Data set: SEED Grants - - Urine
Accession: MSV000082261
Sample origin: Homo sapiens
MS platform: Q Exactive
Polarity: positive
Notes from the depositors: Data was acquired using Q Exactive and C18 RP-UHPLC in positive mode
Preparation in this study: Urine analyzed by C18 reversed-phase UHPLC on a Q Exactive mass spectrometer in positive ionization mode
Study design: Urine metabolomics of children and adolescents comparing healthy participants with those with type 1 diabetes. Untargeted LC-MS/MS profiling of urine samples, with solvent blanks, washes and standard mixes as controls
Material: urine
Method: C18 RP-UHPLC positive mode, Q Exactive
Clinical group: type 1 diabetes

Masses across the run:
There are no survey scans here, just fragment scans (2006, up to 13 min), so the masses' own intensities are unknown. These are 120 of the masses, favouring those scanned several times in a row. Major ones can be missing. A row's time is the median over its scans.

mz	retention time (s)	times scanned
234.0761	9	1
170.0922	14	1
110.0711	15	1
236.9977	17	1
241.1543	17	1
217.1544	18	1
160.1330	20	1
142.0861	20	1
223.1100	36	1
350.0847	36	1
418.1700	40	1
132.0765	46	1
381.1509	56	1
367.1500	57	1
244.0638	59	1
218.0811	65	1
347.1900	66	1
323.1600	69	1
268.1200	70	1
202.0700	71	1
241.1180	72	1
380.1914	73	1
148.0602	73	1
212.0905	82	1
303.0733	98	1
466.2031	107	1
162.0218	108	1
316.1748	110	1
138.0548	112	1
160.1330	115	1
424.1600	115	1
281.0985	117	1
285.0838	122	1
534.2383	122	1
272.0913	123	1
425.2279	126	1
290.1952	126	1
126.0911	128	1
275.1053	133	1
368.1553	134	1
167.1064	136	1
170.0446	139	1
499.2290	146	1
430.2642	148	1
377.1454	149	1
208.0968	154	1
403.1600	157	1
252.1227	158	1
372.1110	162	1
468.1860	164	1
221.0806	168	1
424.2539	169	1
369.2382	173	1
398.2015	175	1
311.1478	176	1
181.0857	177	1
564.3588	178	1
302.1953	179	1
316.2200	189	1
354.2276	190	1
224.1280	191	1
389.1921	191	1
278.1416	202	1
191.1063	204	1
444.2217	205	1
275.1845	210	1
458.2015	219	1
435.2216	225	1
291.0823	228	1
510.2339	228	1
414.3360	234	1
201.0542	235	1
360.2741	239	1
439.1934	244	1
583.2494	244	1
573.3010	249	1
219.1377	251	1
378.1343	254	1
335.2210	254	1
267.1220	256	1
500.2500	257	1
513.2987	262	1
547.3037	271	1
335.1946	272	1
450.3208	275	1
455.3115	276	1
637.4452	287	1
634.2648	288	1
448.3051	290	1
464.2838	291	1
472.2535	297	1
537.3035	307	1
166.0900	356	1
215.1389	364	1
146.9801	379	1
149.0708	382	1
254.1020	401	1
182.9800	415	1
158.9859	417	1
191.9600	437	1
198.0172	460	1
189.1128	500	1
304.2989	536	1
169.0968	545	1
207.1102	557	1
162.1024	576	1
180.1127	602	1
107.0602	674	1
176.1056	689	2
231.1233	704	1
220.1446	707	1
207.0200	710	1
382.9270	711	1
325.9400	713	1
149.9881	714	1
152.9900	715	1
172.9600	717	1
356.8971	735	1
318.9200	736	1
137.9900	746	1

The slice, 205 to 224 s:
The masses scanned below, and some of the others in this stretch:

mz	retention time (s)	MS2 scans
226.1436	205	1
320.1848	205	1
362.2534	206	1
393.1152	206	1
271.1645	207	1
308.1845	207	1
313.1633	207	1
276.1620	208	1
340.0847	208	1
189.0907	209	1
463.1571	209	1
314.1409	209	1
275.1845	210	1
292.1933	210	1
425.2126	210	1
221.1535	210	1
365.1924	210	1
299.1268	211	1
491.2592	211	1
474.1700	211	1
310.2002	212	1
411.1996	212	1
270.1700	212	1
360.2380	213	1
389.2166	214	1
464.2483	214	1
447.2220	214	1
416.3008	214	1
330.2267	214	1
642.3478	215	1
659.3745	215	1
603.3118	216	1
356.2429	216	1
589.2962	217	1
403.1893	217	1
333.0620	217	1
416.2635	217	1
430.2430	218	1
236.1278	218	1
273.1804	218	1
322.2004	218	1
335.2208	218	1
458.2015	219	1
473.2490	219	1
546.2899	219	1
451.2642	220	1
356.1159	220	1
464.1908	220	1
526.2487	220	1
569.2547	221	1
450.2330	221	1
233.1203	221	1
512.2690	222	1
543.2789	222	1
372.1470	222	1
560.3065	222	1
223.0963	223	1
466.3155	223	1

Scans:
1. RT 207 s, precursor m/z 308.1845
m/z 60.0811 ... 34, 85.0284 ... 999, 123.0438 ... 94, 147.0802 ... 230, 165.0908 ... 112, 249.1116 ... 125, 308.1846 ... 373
Ion formula C17H26NO4+; adduct and structure open. Confidence 1.00.
Peak formulas, by exact mass:
m/z 85.0284 C4H5O2+
m/z 123.0438 C7H7O2+
m/z 147.0802 C10H11O+
m/z 165.0908 C10H13O2+
m/z 249.1116 C14H17O4+
m/z 308.1846 C17H26NO4+ (precursor)

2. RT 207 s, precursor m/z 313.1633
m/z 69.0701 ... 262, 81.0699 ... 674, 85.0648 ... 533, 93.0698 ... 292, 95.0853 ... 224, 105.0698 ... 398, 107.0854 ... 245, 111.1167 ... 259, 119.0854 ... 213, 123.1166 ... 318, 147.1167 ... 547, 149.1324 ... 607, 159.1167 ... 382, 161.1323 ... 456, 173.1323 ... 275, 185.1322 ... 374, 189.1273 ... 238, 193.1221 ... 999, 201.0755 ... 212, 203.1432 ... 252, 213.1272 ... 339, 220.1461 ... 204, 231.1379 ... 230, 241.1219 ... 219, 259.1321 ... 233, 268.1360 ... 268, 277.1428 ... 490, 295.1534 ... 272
C16H25O6+; most likely C16H24O6 as [M+H]+. No structure assigned. Confidence 0.75.
Peak formulas, by exact mass:
m/z 69.0701 C5H9+
m/z 81.0699 C6H9+
m/z 85.0648 C5H9O+
m/z 93.0698 C7H9+
m/z 95.0853 C7H11+
m/z 105.0698 C8H9+
m/z 107.0854 C8H11+
m/z 111.1167 C8H15+
m/z 119.0854 C9H11+
m/z 123.1166 C9H15+
m/z 147.1167 C11H15+
m/z 149.1324 C11H17+
m/z 159.1167 C12H15+
m/z 161.1323 C12H17+
m/z 173.1323 C13H17+
m/z 185.1322 C14H17+
m/z 189.1273 C13H17O+
m/z 193.1221 C12H17O2+
m/z 201.0755 C9H13O5+
m/z 203.1432 C14H19O+
m/z 213.1272 C15H17O+
m/z 220.1461 C14H20O2+•
m/z 231.1379 C15H19O2+
m/z 241.1219 C16H17O2+
m/z 259.1321 C16H19O3+
m/z 277.1428 C16H21O4+
m/z 295.1534 C16H23O5+

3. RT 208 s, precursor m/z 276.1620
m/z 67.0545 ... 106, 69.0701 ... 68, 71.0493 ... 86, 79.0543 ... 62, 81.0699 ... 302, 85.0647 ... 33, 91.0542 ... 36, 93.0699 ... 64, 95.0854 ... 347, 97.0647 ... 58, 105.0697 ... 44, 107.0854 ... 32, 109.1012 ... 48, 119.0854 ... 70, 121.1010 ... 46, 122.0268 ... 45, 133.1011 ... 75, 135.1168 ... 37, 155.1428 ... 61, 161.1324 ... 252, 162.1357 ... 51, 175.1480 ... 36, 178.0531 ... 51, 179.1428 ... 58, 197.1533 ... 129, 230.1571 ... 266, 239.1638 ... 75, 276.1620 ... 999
Ion C13H26NO3S+; neutral C13H25NO3S, RDBE 2; structure open.
Peak formulas, by exact mass:
m/z 67.0545 C5H7+
m/z 69.0701 C5H9+
m/z 71.0493 C4H7O+
m/z 79.0543 C6H7+
m/z 81.0699 C6H9+
m/z 85.0647 C5H9O+
m/z 91.0542 C7H7+
m/z 93.0699 C7H9+
m/z 95.0854 C7H11+
m/z 97.0647 C6H9O+
m/z 105.0697 C8H9+
m/z 107.0854 C8H11+
m/z 109.1012 C8H13+
m/z 119.0854 C9H11+
m/z 121.1010 C9H13+
m/z 122.0268 C3H8NO2S+
m/z 133.1011 C10H13+
m/z 135.1168 C10H15+
m/z 155.1428 C10H19O+
m/z 161.1324 C12H17+
m/z 175.1480 C13H19+
m/z 178.0531 C6H12NO3S+
m/z 179.1428 C12H19O+
m/z 197.1533 C12H21O2+
m/z 230.1571 C12H24NOS+
m/z 276.1620 C13H26NO3S+ (precursor)

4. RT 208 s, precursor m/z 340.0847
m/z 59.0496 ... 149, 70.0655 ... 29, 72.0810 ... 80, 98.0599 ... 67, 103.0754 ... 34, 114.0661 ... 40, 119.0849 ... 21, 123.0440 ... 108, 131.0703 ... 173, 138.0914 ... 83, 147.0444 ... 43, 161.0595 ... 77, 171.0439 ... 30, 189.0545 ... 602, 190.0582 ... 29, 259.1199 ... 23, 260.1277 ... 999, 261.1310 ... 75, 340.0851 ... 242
C15H18NO6S+; most likely C15H17NO6S as [M+H]+. No structure assigned. Confidence 0.92. Likely class: Organic sulfuric acids and derivatives.
Peak formulas, by exact mass:
m/z 59.0496 C3H7O+
m/z 72.0810 C4H10N+
m/z 98.0599 C5H8NO+
m/z 123.0440 C7H7O2+
m/z 131.0703 C6H11O3+
m/z 138.0914 C8H12NO+
m/z 147.0444 C9H7O2+
m/z 161.0595 C10H9O2+
m/z 189.0545 C11H9O3+
m/z 260.1277 C15H18NO3+
m/z 340.0851 C15H18NO6S+ (precursor)
Candidates for C15H17NO6S [M+H]+, with the chance of each:
O=C(C=CC=Cc1ccc(OS(=O)(=O)O)c(O)c1)N1CCCC1 (in silico): 0.05
O=C(C=CC=Cc1ccc(O)c(OS(=O)(=O)O)c1)N1CCCC1 (in silico): 0.05
other: 0.90

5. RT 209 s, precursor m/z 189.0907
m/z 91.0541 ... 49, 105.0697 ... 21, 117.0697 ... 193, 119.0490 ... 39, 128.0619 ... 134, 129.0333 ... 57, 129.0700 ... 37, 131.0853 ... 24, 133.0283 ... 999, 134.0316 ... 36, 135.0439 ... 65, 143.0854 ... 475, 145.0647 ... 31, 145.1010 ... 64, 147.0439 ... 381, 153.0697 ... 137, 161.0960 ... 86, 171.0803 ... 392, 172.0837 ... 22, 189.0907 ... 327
Ion formula C12H13O2+; adduct and structure open. Confidence 1.00.
Peak formulas, by exact mass:
m/z 91.0541 C7H7+
m/z 117.0697 C9H9+
m/z 128.0619 C10H8+•
m/z 129.0333 C9H5O+
m/z 133.0283 C8H5O2+
m/z 135.0439 C8H7O2+
m/z 143.0854 C11H11+
m/z 145.1010 C11H13+
m/z 147.0439 C9H7O2+
m/z 153.0697 C12H9+
m/z 161.0960 C11H13O+
m/z 171.0803 C12H11O+
m/z 189.0907 C12H13O2+ (precursor)

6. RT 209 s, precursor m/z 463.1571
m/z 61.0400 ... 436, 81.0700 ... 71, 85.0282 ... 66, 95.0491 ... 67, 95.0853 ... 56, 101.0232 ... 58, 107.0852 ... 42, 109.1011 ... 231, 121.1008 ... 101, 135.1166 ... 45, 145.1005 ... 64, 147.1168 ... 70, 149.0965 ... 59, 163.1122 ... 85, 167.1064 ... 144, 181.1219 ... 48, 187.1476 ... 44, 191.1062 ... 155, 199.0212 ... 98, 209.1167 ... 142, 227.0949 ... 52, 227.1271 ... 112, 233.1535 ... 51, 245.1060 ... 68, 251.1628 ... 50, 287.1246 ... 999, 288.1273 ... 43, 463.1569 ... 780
C21H28NaO10+; most likely C21H28O10 as [M+Na]+. No structure assigned. Confidence 0.96.
Peak formulas, by exact mass:
m/z 81.0700 C6H9+
m/z 85.0282 C4H5O2+
m/z 95.0491 C6H7O+
m/z 95.0853 C7H11+
m/z 101.0232 C4H5O3+
m/z 107.0852 C8H11+
m/z 109.1011 C8H13+
m/z 121.1008 C9H13+
m/z 135.1166 C10H15+
m/z 145.1005 C11H13+
m/z 147.1168 C11H15+
m/z 149.0965 C10H13O+
m/z 163.1122 C11H15O+
m/z 167.1064 C10H15O2+
m/z 181.1219 C11H17O2+
m/z 187.1476 C14H19+
m/z 191.1062 C12H15O2+
m/z 199.0212 C6H8NaO6+
m/z 209.1167 C12H17O3+
m/z 227.1271 C12H19O4+
m/z 233.1535 C15H21O2+
m/z 287.1246 C15H20NaO4+
m/z 463.1569 C21H28NaO10+ (precursor)

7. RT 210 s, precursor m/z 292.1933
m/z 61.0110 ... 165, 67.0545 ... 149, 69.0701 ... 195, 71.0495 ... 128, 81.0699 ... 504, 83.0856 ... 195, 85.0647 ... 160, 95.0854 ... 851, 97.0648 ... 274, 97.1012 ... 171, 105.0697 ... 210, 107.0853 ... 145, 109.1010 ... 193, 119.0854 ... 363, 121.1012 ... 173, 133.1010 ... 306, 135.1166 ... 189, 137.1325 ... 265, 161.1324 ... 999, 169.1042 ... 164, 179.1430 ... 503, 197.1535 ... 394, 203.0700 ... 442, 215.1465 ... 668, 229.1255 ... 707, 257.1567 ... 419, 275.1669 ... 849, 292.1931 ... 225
C14H30NO3S+; most likely C14H26O3S as [M+NH4]+. No structure assigned. Confidence 0.95.
Peak formulas, by exact mass:
m/z 61.0110 C2H5S+
m/z 67.0545 C5H7+
m/z 69.0701 C5H9+
m/z 71.0495 C4H7O+
m/z 81.0699 C6H9+
m/z 83.0856 C6H11+
m/z 85.0647 C5H9O+
m/z 95.0854 C7H11+
m/z 97.0648 C6H9O+
m/z 97.1012 C7H13+
m/z 105.0697 C8H9+
m/z 107.0853 C8H11+
m/z 109.1010 C8H13+
m/z 119.0854 C9H11+
m/z 121.1012 C9H13+
m/z 133.1010 C10H13+
m/z 135.1166 C10H15+
m/z 137.1325 C10H17+
m/z 161.1324 C12H17+
m/z 179.1430 C12H19O+
m/z 197.1535 C12H21O2+
m/z 215.1465 C12H23OS+
m/z 229.1255 C12H21O2S+
m/z 257.1567 C14H25O2S+
m/z 275.1669 C14H27O3S+
m/z 292.1931 C14H30NO3S+ (precursor)

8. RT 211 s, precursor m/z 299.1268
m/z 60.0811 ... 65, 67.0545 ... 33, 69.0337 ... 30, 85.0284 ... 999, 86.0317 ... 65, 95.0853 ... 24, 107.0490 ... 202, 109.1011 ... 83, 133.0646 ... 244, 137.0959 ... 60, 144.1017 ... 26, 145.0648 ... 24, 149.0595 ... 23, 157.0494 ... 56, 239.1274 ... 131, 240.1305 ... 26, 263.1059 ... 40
Ion formula C18H19O4+; adduct and structure open. Confidence 1.00.
Peak formulas, by exact mass:
m/z 85.0284 C4H5O2+
m/z 107.0490 C7H7O+
m/z 109.1011 C8H13+
m/z 133.0646 C9H9O+
m/z 137.0959 C9H13O+
m/z 157.0494 C7H9O4+

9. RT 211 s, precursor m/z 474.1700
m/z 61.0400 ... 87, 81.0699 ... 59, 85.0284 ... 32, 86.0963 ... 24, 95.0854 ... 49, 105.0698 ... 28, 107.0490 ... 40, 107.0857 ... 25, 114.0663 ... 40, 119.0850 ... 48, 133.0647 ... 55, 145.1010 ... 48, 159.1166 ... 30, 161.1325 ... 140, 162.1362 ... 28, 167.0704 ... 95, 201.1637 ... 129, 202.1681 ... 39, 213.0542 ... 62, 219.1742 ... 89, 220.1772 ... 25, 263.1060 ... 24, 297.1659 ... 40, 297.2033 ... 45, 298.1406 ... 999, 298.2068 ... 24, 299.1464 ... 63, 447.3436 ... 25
Fragments with one fitting formula: 167.0704 C9H11O3+, 161.1325 C12H17+, 81.0699 C6H9+. Formula: undetermined. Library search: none.

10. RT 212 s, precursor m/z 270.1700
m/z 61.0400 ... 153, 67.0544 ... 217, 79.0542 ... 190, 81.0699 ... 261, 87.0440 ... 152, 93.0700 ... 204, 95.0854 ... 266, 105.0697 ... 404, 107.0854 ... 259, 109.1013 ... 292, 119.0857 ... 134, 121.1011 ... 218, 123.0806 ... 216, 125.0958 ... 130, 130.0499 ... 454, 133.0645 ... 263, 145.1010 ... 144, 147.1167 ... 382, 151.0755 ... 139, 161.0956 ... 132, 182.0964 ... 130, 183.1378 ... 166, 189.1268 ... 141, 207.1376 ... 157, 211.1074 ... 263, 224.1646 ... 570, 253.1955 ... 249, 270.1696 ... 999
Losses from the precursor: CH2O2 to 224.1646. Fragments with one fitting formula: 151.0755 C9H11O2+, 147.1167 C11H15+, 130.0499 C5H8NO3+, 125.0958 C8H13O+, 123.0806 C8H11O+, 121.1011 C9H13+, 119.0857 C9H11+, 109.1013 C8H13+, 107.0854 C8H11+, 105.0697 C8H9+, 95.0854 C7H11+, 93.0700 C7H9+, 87.0440 C4H7O2+, 81.0699 C6H9+, 79.0542 C6H7+, 67.0544 C5H7+. Formula: undetermined. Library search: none.

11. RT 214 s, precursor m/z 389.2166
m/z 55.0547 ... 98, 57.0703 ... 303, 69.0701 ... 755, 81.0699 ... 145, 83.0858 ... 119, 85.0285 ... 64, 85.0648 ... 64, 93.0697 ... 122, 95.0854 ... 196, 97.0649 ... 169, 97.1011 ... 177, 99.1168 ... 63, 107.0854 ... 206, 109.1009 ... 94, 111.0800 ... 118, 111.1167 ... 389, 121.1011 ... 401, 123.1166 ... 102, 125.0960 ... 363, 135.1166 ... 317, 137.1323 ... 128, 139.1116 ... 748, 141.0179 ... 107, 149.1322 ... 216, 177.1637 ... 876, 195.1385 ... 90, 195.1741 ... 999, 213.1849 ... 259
C19H33O8+; most likely C19H32O8 as [M+H]+. No structure assigned. Confidence 0.76.
Peak formulas, by exact mass:
m/z 55.0547 C4H7+
m/z 57.0703 C4H9+
m/z 69.0701 C5H9+
m/z 81.0699 C6H9+
m/z 83.0858 C6H11+
m/z 85.0285 C4H5O2+
m/z 85.0648 C5H9O+
m/z 93.0697 C7H9+
m/z 95.0854 C7H11+
m/z 97.0649 C6H9O+
m/z 97.1011 C7H13+
m/z 99.1168 C7H15+
m/z 107.0854 C8H11+
m/z 109.1009 C8H13+
m/z 111.0800 C7H11O+
m/z 111.1167 C8H15+
m/z 121.1011 C9H13+
m/z 123.1166 C9H15+
m/z 125.0960 C8H13O+
m/z 135.1166 C10H15+
m/z 137.1323 C10H17+
m/z 139.1116 C9H15O+
m/z 141.0179 C6H5O4+
m/z 149.1322 C11H17+
m/z 177.1637 C13H21+
m/z 195.1385 C12H19O2+
m/z 195.1741 C13H23O+
m/z 213.1849 C13H25O2+

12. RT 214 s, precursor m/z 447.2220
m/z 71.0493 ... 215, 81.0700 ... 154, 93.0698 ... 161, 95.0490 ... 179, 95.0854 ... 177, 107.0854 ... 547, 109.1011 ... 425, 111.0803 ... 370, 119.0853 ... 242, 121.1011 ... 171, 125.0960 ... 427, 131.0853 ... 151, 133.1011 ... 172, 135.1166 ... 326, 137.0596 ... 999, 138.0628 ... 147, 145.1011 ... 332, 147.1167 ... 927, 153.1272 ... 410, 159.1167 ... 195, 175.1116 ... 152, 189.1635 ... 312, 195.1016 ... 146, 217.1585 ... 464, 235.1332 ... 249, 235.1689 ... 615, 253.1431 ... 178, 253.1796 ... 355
C21H35O10+; most likely C21H34O10 as [M+H]+. No structure assigned. Confidence 0.79.
Peak formulas, by exact mass:
m/z 71.0493 C4H7O+
m/z 81.0700 C6H9+
m/z 93.0698 C7H9+
m/z 95.0490 C6H7O+
m/z 95.0854 C7H11+
m/z 107.0854 C8H11+
m/z 109.1011 C8H13+
m/z 111.0803 C7H11O+
m/z 119.0853 C9H11+
m/z 121.1011 C9H13+
m/z 125.0960 C8H13O+
m/z 131.0853 C10H11+
m/z 133.1011 C10H13+
m/z 135.1166 C10H15+
m/z 137.0596 C8H9O2+
m/z 145.1011 C11H13+
m/z 147.1167 C11H15+
m/z 153.1272 C10H17O+
m/z 159.1167 C12H15+
m/z 175.1116 C12H15O+
m/z 189.1635 C14H21+
m/z 195.1016 C11H15O3+
m/z 217.1585 C15H21O+
m/z 235.1332 C14H19O3+
m/z 235.1689 C15H23O2+
m/z 253.1431 C14H21O4+
m/z 253.1796 C15H25O3+

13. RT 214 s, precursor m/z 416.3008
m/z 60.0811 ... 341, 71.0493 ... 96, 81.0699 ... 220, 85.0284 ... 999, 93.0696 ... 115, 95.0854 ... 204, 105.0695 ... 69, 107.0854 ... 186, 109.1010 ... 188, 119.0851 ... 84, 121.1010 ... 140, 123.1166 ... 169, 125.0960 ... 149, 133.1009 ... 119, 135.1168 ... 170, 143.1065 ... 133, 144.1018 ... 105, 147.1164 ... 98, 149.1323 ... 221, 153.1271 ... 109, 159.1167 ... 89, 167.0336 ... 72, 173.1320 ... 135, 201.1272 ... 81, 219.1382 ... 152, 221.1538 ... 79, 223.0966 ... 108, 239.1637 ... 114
Fragments are those of a acylcarnitine. Mass fits CAR 15:1;O2, C22H41NO6, as [M+H]+.
Peak formulas, by exact mass:
m/z 60.0811 C3H10N+
m/z 71.0493 C4H7O+
m/z 81.0699 C6H9+
m/z 85.0284 C4H5O2+
m/z 93.0696 C7H9+
m/z 95.0854 C7H11+
m/z 105.0695 C8H9+
m/z 107.0854 C8H11+
m/z 109.1010 C8H13+
m/z 119.0851 C9H11+
m/z 121.1010 C9H13+
m/z 123.1166 C9H15+
m/z 125.0960 C8H13O+
m/z 133.1009 C10H13+
m/z 135.1168 C10H15+
m/z 143.1065 C8H15O2+
m/z 144.1018 C7H14NO2+
m/z 147.1164 C11H15+
m/z 149.1323 C11H17+
m/z 153.1271 C10H17O+
m/z 159.1167 C12H15+
m/z 167.0336 C8H7O4+
m/z 173.1320 C13H17+
m/z 201.1272 C14H17O+
m/z 219.1382 C14H19O2+
m/z 221.1538 C14H21O2+
m/z 223.0966 C12H15O4+
m/z 239.1637 C14H23O3+

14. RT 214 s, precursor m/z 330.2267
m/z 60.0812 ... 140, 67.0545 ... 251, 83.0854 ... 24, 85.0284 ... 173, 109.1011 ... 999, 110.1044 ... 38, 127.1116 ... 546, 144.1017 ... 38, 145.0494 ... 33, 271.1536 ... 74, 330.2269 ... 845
C17H32NO5+; most likely C17H31NO5 as [M+H]+. No structure assigned. Confidence 0.90.
Peak formulas, by exact mass:
m/z 60.0812 C3H10N+
m/z 67.0545 C5H7+
m/z 85.0284 C4H5O2+
m/z 109.1011 C8H13+
m/z 127.1116 C8H15O+
m/z 271.1536 C14H23O5+
m/z 330.2269 C17H32NO5+ (precursor)

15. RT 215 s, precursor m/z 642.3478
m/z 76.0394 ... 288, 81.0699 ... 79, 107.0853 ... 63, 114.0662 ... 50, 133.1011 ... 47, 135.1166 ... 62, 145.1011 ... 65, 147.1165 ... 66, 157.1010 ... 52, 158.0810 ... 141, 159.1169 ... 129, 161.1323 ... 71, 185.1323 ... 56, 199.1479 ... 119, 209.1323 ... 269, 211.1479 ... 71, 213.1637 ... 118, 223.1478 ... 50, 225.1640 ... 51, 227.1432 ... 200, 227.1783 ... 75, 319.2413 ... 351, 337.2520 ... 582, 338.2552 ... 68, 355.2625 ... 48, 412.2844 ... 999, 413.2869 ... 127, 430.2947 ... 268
[M+H]+ of C32H51NO12; a weak lead is CC(CCC(=O)NCC(=O)O)C1CCC2C3C(O)CC4CC(OC5OC(C(=O)O)C(O)C(O)C5O)CCC4(C)C3CC(O)C12C or something close to it. Confidence 0.52. Likely class: Steroids and steroid derivatives.
Peak formulas, by exact mass:
m/z 76.0394 C2H6NO2+
m/z 81.0699 C6H9+
m/z 107.0853 C8H11+
m/z 133.1011 C10H13+
m/z 135.1166 C10H15+
m/z 145.1011 C11H13+
m/z 147.1165 C11H15+
m/z 157.1010 C12H13+
m/z 158.0810 C7H12NO3+
m/z 159.1169 C12H15+
m/z 161.1323 C12H17+
m/z 185.1323 C14H17+
m/z 199.1479 C15H19+
m/z 209.1323 C16H17+
m/z 211.1479 C16H19+
m/z 213.1637 C16H21+
m/z 223.1478 C17H19+
m/z 225.1640 C17H21+
m/z 227.1432 C16H19O+
m/z 227.1783 C17H23+
m/z 319.2413 C24H31+
m/z 337.2520 C24H33O+
m/z 355.2625 C24H35O2+
m/z 412.2844 C26H38NO3+
m/z 430.2947 C26H40NO4+
Candidates for C32H51NO12 [M+H]+, with the chance of each:
CC(CCC(=O)NCC(=O)O)C1CCC2C3C(O)CC4CC(OC5OC(C(=O)O)C(O)C(O)C5O)CCC4(C)C3CC(O)C12C: 0.19
CC(CCC(=O)NCC(=O)O)C1CCC2C3CCC4CC(OC5OC(C(=O)O)C(O)C(O)C5O)CC(O)C4(C)C3CC(O)C12C: 0.04
CC(CCC(=O)NCC(=O)O)C1CCC2C3C(O)CC4CC(O)CCC4(C)C3CC(OC3OC(C(=O)O)C(O)C(O)C3O)C12C (in silico): 0.03
other: 0.74

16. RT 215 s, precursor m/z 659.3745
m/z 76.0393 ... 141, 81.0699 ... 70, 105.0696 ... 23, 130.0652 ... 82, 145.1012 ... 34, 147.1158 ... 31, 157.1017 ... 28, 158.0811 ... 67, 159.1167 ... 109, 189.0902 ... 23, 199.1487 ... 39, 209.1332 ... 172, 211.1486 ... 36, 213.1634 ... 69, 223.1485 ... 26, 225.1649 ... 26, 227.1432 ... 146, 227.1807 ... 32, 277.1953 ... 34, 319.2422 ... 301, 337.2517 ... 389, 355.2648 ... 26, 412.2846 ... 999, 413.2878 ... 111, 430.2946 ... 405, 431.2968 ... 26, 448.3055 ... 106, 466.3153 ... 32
Elutes with scan 15, and the two masses fit one molecule, C32H51NO12, as [M+H]+ there and [M+NH4]+ here. That would make the ion C32H55N2O12+.
Peak formulas, by exact mass:
m/z 76.0393 C2H6NO2+
m/z 81.0699 C6H9+
m/z 130.0652 C9H8N+
m/z 158.0811 C7H12NO3+
m/z 159.1167 C12H15+
m/z 209.1332 C16H17+
m/z 213.1634 C16H21+
m/z 227.1432 C16H19O+
m/z 319.2422 C24H31+
m/z 337.2517 C24H33O+
m/z 430.2946 C26H40NO4+
m/z 448.3055 C26H42NO5+

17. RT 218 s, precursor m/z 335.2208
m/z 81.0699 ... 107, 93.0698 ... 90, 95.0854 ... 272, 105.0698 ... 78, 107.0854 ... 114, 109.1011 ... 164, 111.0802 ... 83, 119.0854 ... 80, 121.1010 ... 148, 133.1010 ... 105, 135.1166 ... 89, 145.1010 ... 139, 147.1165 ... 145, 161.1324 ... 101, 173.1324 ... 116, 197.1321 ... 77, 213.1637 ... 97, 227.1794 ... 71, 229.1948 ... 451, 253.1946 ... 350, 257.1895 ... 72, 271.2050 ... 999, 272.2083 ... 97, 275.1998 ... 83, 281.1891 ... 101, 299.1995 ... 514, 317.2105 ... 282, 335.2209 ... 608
Ion formula C20H31O4+; adduct and structure open. Confidence 1.00.
Peak formulas, by exact mass:
m/z 81.0699 C6H9+
m/z 93.0698 C7H9+
m/z 95.0854 C7H11+
m/z 105.0698 C8H9+
m/z 107.0854 C8H11+
m/z 109.1011 C8H13+
m/z 111.0802 C7H11O+
m/z 119.0854 C9H11+
m/z 121.1010 C9H13+
m/z 133.1010 C10H13+
m/z 135.1166 C10H15+
m/z 145.1010 C11H13+
m/z 147.1165 C11H15+
m/z 161.1324 C12H17+
m/z 173.1324 C13H17+
m/z 213.1637 C16H21+
m/z 227.1794 C17H23+
m/z 229.1948 C17H25+
m/z 253.1946 C19H25+
m/z 257.1895 C18H25O+
m/z 271.2050 C19H27O+
m/z 275.1998 C18H27O2+
m/z 281.1891 C20H25O+
m/z 299.1995 C20H27O2+
m/z 317.2105 C20H29O3+
m/z 335.2209 C20H31O4+ (precursor)

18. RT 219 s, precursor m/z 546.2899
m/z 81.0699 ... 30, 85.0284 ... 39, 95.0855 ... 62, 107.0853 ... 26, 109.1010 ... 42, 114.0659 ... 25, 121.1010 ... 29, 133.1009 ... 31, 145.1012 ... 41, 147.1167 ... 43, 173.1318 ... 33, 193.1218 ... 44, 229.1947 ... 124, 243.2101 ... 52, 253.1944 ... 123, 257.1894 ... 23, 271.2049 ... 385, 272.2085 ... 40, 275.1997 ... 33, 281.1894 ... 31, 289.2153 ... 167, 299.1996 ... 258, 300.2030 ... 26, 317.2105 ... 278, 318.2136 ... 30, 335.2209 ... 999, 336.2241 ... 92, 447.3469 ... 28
C26H44NO11+; most likely C26H40O11 as [M+NH4]+. No structure assigned. Confidence 0.99.
Peak formulas, by exact mass:
m/z 95.0855 C7H11+
m/z 109.1010 C8H13+
m/z 145.1012 C11H13+
m/z 147.1167 C11H15+
m/z 193.1218 C12H17O2+
m/z 229.1947 C17H25+
m/z 243.2101 C18H27+
m/z 253.1944 C19H25+
m/z 271.2049 C19H27O+
m/z 289.2153 C19H29O2+
m/z 299.1996 C20H27O2+
m/z 317.2105 C20H29O3+
m/z 335.2209 C20H31O4+

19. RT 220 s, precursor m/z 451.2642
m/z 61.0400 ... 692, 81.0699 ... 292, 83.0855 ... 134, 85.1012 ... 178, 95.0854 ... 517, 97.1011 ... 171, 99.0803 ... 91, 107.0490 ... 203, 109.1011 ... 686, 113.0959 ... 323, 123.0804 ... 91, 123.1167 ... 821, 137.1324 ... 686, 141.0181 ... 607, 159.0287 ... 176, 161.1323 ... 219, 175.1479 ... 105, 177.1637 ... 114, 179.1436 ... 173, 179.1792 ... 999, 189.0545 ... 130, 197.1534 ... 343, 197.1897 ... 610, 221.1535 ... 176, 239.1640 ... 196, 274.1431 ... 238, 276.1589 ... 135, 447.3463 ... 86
Candidate ion formulas, none certain: C20H39N2O9+ 0.51. If C20H39N2O9+: assigned ions: 239.1640 C14H23O3+, 221.1535 C14H21O2+, 197.1897 C13H25O+, 197.1534 C12H21O2+, 189.0545 C11H9O3+, 179.1792 C13H23+, 179.1436 C12H19O+, 177.1637 C13H21+, 175.1479 C13H19+, 161.1323 C12H17+, 159.0287 C6H7O5+, 141.0181 C6H5O4+, 137.1324 C10H17+, 123.1167 C9H15+, 123.0804 C8H11O+, 113.0959 C7H13O+, 109.1011 C8H13+, 107.0490 C7H7O+, 99.0803 C6H11O+, 97.1011 C7H13+, 95.0854 C7H11+, 85.1012 C6H13+, 83.0855 C6H11+, 81.0699 C6H9+. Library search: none.

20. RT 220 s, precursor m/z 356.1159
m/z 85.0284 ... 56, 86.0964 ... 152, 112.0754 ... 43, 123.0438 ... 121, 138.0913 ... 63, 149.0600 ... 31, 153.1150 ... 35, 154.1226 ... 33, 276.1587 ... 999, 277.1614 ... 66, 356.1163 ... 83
C16H22NO6S+; most likely C16H21NO6S as [M+H]+. No structure assigned. Confidence 0.94. Likely class: Organic sulfuric acids and derivatives.
Peak formulas, by exact mass:
m/z 85.0284 C4H5O2+
m/z 86.0964 C5H12N+
m/z 112.0754 C6H10NO+
m/z 123.0438 C7H7O2+
m/z 138.0913 C8H12NO+
m/z 276.1587 C16H22NO3+
m/z 356.1163 C16H22NO6S+ (precursor)
Candidates for C16H21NO6S [M+H]+, with the chance of each:
O=C(C=CCCc1ccc(OS(=O)(=O)O)c(O)c1)N1CCCCC1 (in silico): 0.09
O=C(C=CCCc1ccc(O)c(OS(=O)(=O)O)c1)N1CCCCC1 (in silico): 0.06
other: 0.85

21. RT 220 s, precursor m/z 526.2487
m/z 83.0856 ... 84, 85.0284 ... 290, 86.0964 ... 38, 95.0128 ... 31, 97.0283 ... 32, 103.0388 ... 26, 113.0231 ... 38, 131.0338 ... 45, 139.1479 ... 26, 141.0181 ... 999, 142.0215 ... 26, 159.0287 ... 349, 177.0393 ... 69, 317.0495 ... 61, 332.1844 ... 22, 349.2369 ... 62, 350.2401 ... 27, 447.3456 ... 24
C22H40NO13+; most likely C22H36O13 as [M+NH4]+. No structure assigned. Confidence 0.95.
Peak formulas, by exact mass:
m/z 83.0856 C6H11+
m/z 85.0284 C4H5O2+
m/z 131.0338 C5H7O4+
m/z 141.0181 C6H5O4+
m/z 159.0287 C6H7O5+
m/z 177.0393 C6H9O6+
m/z 349.2369 C21H33O4+

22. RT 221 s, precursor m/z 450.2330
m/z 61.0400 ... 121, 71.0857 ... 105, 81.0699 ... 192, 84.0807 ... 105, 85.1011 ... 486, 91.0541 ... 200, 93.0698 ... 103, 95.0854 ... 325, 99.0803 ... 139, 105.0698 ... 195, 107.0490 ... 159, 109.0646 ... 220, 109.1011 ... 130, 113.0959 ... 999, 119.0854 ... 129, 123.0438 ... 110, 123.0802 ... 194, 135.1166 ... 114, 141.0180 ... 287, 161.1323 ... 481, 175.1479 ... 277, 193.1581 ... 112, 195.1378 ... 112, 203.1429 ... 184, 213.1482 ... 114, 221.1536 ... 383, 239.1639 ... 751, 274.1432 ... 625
C20H36NO10+; most likely C20H32O10 as [M+NH4]+. No structure assigned. Confidence 0.92.
Peak formulas, by exact mass:
m/z 71.0857 C5H11+
m/z 81.0699 C6H9+
m/z 85.1011 C6H13+
m/z 91.0541 C7H7+
m/z 93.0698 C7H9+
m/z 95.0854 C7H11+
m/z 99.0803 C6H11O+
m/z 105.0698 C8H9+
m/z 107.0490 C7H7O+
m/z 109.0646 C7H9O+
m/z 109.1011 C8H13+
m/z 113.0959 C7H13O+
m/z 119.0854 C9H11+
m/z 123.0438 C7H7O2+
m/z 123.0802 C8H11O+
m/z 135.1166 C10H15+
m/z 141.0180 C6H5O4+
m/z 161.1323 C12H17+
m/z 175.1479 C13H19+
m/z 193.1581 C13H21O+
m/z 195.1378 C12H19O2+
m/z 203.1429 C14H19O+
m/z 213.1482 C12H21O3+
m/z 221.1536 C14H21O2+
m/z 239.1639 C14H23O3+

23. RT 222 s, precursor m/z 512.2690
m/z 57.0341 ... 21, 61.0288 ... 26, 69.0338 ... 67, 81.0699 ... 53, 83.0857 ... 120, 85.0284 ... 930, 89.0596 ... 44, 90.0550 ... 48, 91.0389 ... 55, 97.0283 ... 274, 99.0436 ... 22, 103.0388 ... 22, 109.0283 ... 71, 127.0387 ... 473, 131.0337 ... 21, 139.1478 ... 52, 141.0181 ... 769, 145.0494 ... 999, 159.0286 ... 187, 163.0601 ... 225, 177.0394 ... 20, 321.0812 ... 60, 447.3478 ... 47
C22H42NO12+; most likely C22H38O12 as [M+NH4]+. No structure assigned. Confidence 0.99.
Peak formulas, by exact mass:
m/z 69.0338 C4H5O+
m/z 81.0699 C6H9+
m/z 83.0857 C6H11+
m/z 85.0284 C4H5O2+
m/z 89.0596 C4H9O2+
m/z 91.0389 C3H7O3+
m/z 97.0283 C5H5O2+
m/z 109.0283 C6H5O2+
m/z 127.0387 C6H7O3+
m/z 139.1478 C10H19+
m/z 141.0181 C6H5O4+
m/z 145.0494 C6H9O4+
m/z 159.0286 C6H7O5+
m/z 163.0601 C6H11O5+

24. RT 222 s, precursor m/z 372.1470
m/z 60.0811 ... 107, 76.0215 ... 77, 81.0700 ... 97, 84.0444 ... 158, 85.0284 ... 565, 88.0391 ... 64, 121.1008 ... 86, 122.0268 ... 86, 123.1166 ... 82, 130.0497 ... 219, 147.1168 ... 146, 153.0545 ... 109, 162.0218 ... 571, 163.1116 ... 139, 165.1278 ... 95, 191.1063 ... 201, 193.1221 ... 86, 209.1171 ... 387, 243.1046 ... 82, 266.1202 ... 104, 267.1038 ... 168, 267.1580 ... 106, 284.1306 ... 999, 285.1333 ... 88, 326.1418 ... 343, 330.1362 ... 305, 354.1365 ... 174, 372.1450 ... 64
C17H26NO6S+; most likely C17H25NO6S as [M+H]+. No structure assigned. Confidence 0.92. Likely class: Carboxylic acids and derivatives.
Peak formulas, by exact mass:
m/z 60.0811 C3H10N+
m/z 76.0215 C2H6NS+
m/z 81.0700 C6H9+
m/z 84.0444 C4H6NO+
m/z 85.0284 C4H5O2+
m/z 88.0391 C3H6NO2+
m/z 121.1008 C9H13+
m/z 122.0268 C3H8NO2S+
m/z 123.1166 C9H15+
m/z 130.0497 C5H8NO3+
m/z 147.1168 C11H15+
m/z 153.0545 C8H9O3+
m/z 162.0218 C5H8NO3S+
m/z 163.1116 C11H15O+
m/z 165.1278 C11H17O+
m/z 191.1063 C12H15O2+
m/z 193.1221 C12H17O2+
m/z 209.1171 C12H17O3+
m/z 243.1046 C12H19O3S+
m/z 266.1202 C14H20NO2S+
m/z 267.1038 C14H19O3S+
m/z 267.1580 C15H23O4+
m/z 284.1306 C14H22NO3S+
m/z 326.1418 C16H24NO4S+
m/z 330.1362 C15H24NO5S+
m/z 354.1365 C17H24NO5S+
m/z 372.1450 C17H26NO6S+ (precursor)

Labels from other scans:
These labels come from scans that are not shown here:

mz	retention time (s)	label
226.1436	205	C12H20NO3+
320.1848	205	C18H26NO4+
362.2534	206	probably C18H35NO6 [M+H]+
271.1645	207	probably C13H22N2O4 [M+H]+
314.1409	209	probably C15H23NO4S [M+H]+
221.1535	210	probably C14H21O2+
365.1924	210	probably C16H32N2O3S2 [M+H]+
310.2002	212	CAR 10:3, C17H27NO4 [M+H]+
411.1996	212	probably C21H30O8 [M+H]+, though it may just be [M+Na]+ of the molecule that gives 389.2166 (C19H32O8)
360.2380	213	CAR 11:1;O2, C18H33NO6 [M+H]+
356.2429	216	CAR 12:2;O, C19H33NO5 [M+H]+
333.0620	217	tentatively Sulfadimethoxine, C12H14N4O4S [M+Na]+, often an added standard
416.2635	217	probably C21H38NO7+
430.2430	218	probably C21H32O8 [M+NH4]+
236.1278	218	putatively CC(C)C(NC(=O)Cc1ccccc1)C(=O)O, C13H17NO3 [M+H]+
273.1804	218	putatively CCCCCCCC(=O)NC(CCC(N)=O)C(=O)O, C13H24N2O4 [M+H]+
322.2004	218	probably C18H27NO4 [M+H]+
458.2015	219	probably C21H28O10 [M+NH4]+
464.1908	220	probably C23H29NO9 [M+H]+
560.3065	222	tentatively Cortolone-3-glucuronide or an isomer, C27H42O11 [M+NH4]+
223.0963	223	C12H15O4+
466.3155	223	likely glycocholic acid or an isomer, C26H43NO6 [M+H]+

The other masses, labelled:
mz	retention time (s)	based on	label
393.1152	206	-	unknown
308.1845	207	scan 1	C17H26NO4+
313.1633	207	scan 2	probably C16H24O6 [M+H]+
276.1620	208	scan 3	C13H26NO3S+
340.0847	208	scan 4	probably C15H17NO6S [M+H]+
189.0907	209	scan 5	C12H13O2+
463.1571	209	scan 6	probably C21H28O10 [M+Na]+
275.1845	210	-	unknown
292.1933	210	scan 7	probably C14H26O3S [M+NH4]+
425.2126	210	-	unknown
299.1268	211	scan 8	C18H19O4+
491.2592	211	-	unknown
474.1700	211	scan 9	unknown
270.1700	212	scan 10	unknown
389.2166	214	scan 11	probably C19H32O8 [M+H]+
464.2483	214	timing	probably [M+NH4]+ of the molecule that gives 447.2220 (C21H34O10)
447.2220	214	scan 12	probably C21H34O10 [M+H]+
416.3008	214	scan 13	CAR 15:1;O2, C22H41NO6 [M+H]+
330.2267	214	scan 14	probably C17H31NO5 [M+H]+
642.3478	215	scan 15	tentatively CC(CCC(=O)NCC(=O)O)C1CCC2C3C(O)CC4CC(OC5OC(C(=O)O)C(O)C(O)C5O)CCC4(C)C3CC(O)C12C or an isomer, C32H51NO12 [M+H]+
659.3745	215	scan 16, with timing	probably [M+NH4]+ of the molecule that gives 642.3478 (C32H51NO12)
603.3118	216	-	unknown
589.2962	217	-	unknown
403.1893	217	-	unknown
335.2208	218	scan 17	C20H31O4+
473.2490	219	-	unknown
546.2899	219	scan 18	probably C26H40O11 [M+NH4]+
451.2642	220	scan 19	unknown
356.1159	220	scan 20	probably C16H21NO6S [M+H]+
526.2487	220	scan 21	probably C22H36O13 [M+NH4]+
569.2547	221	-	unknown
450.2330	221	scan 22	probably C20H32O10 [M+NH4]+
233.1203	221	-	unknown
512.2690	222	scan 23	probably C22H38O12 [M+NH4]+
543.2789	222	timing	probably [M+H]+ of the molecule that gives 560.3065 (tentatively Cortolone-3-glucuronide or an isomer)
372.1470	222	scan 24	probably C17H25NO6S [M+H]+

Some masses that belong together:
- At 214 s, 2 masses probably come from one molecule, C21H34O10: 447.2220 [M+H]+ and 464.2483 [M+NH4]+.
- At 215 s, 2 masses probably come from one molecule, tentatively CC(CCC(=O)NCC(=O)O)C1CCC2C3C(O)CC4CC(OC5OC(C(=O)O)C(O)C(O)C5O)CCC4(C)C3CC(O)C12C or an isomer (C32H51NO12): 642.3478 [M+H]+ and 659.3745 [M+NH4]+.
- At 222 s, 2 masses probably come from one molecule, tentatively Cortolone-3-glucuronide or an isomer (C27H42O11): 560.3065 [M+NH4]+ and 543.2789 [M+H]+.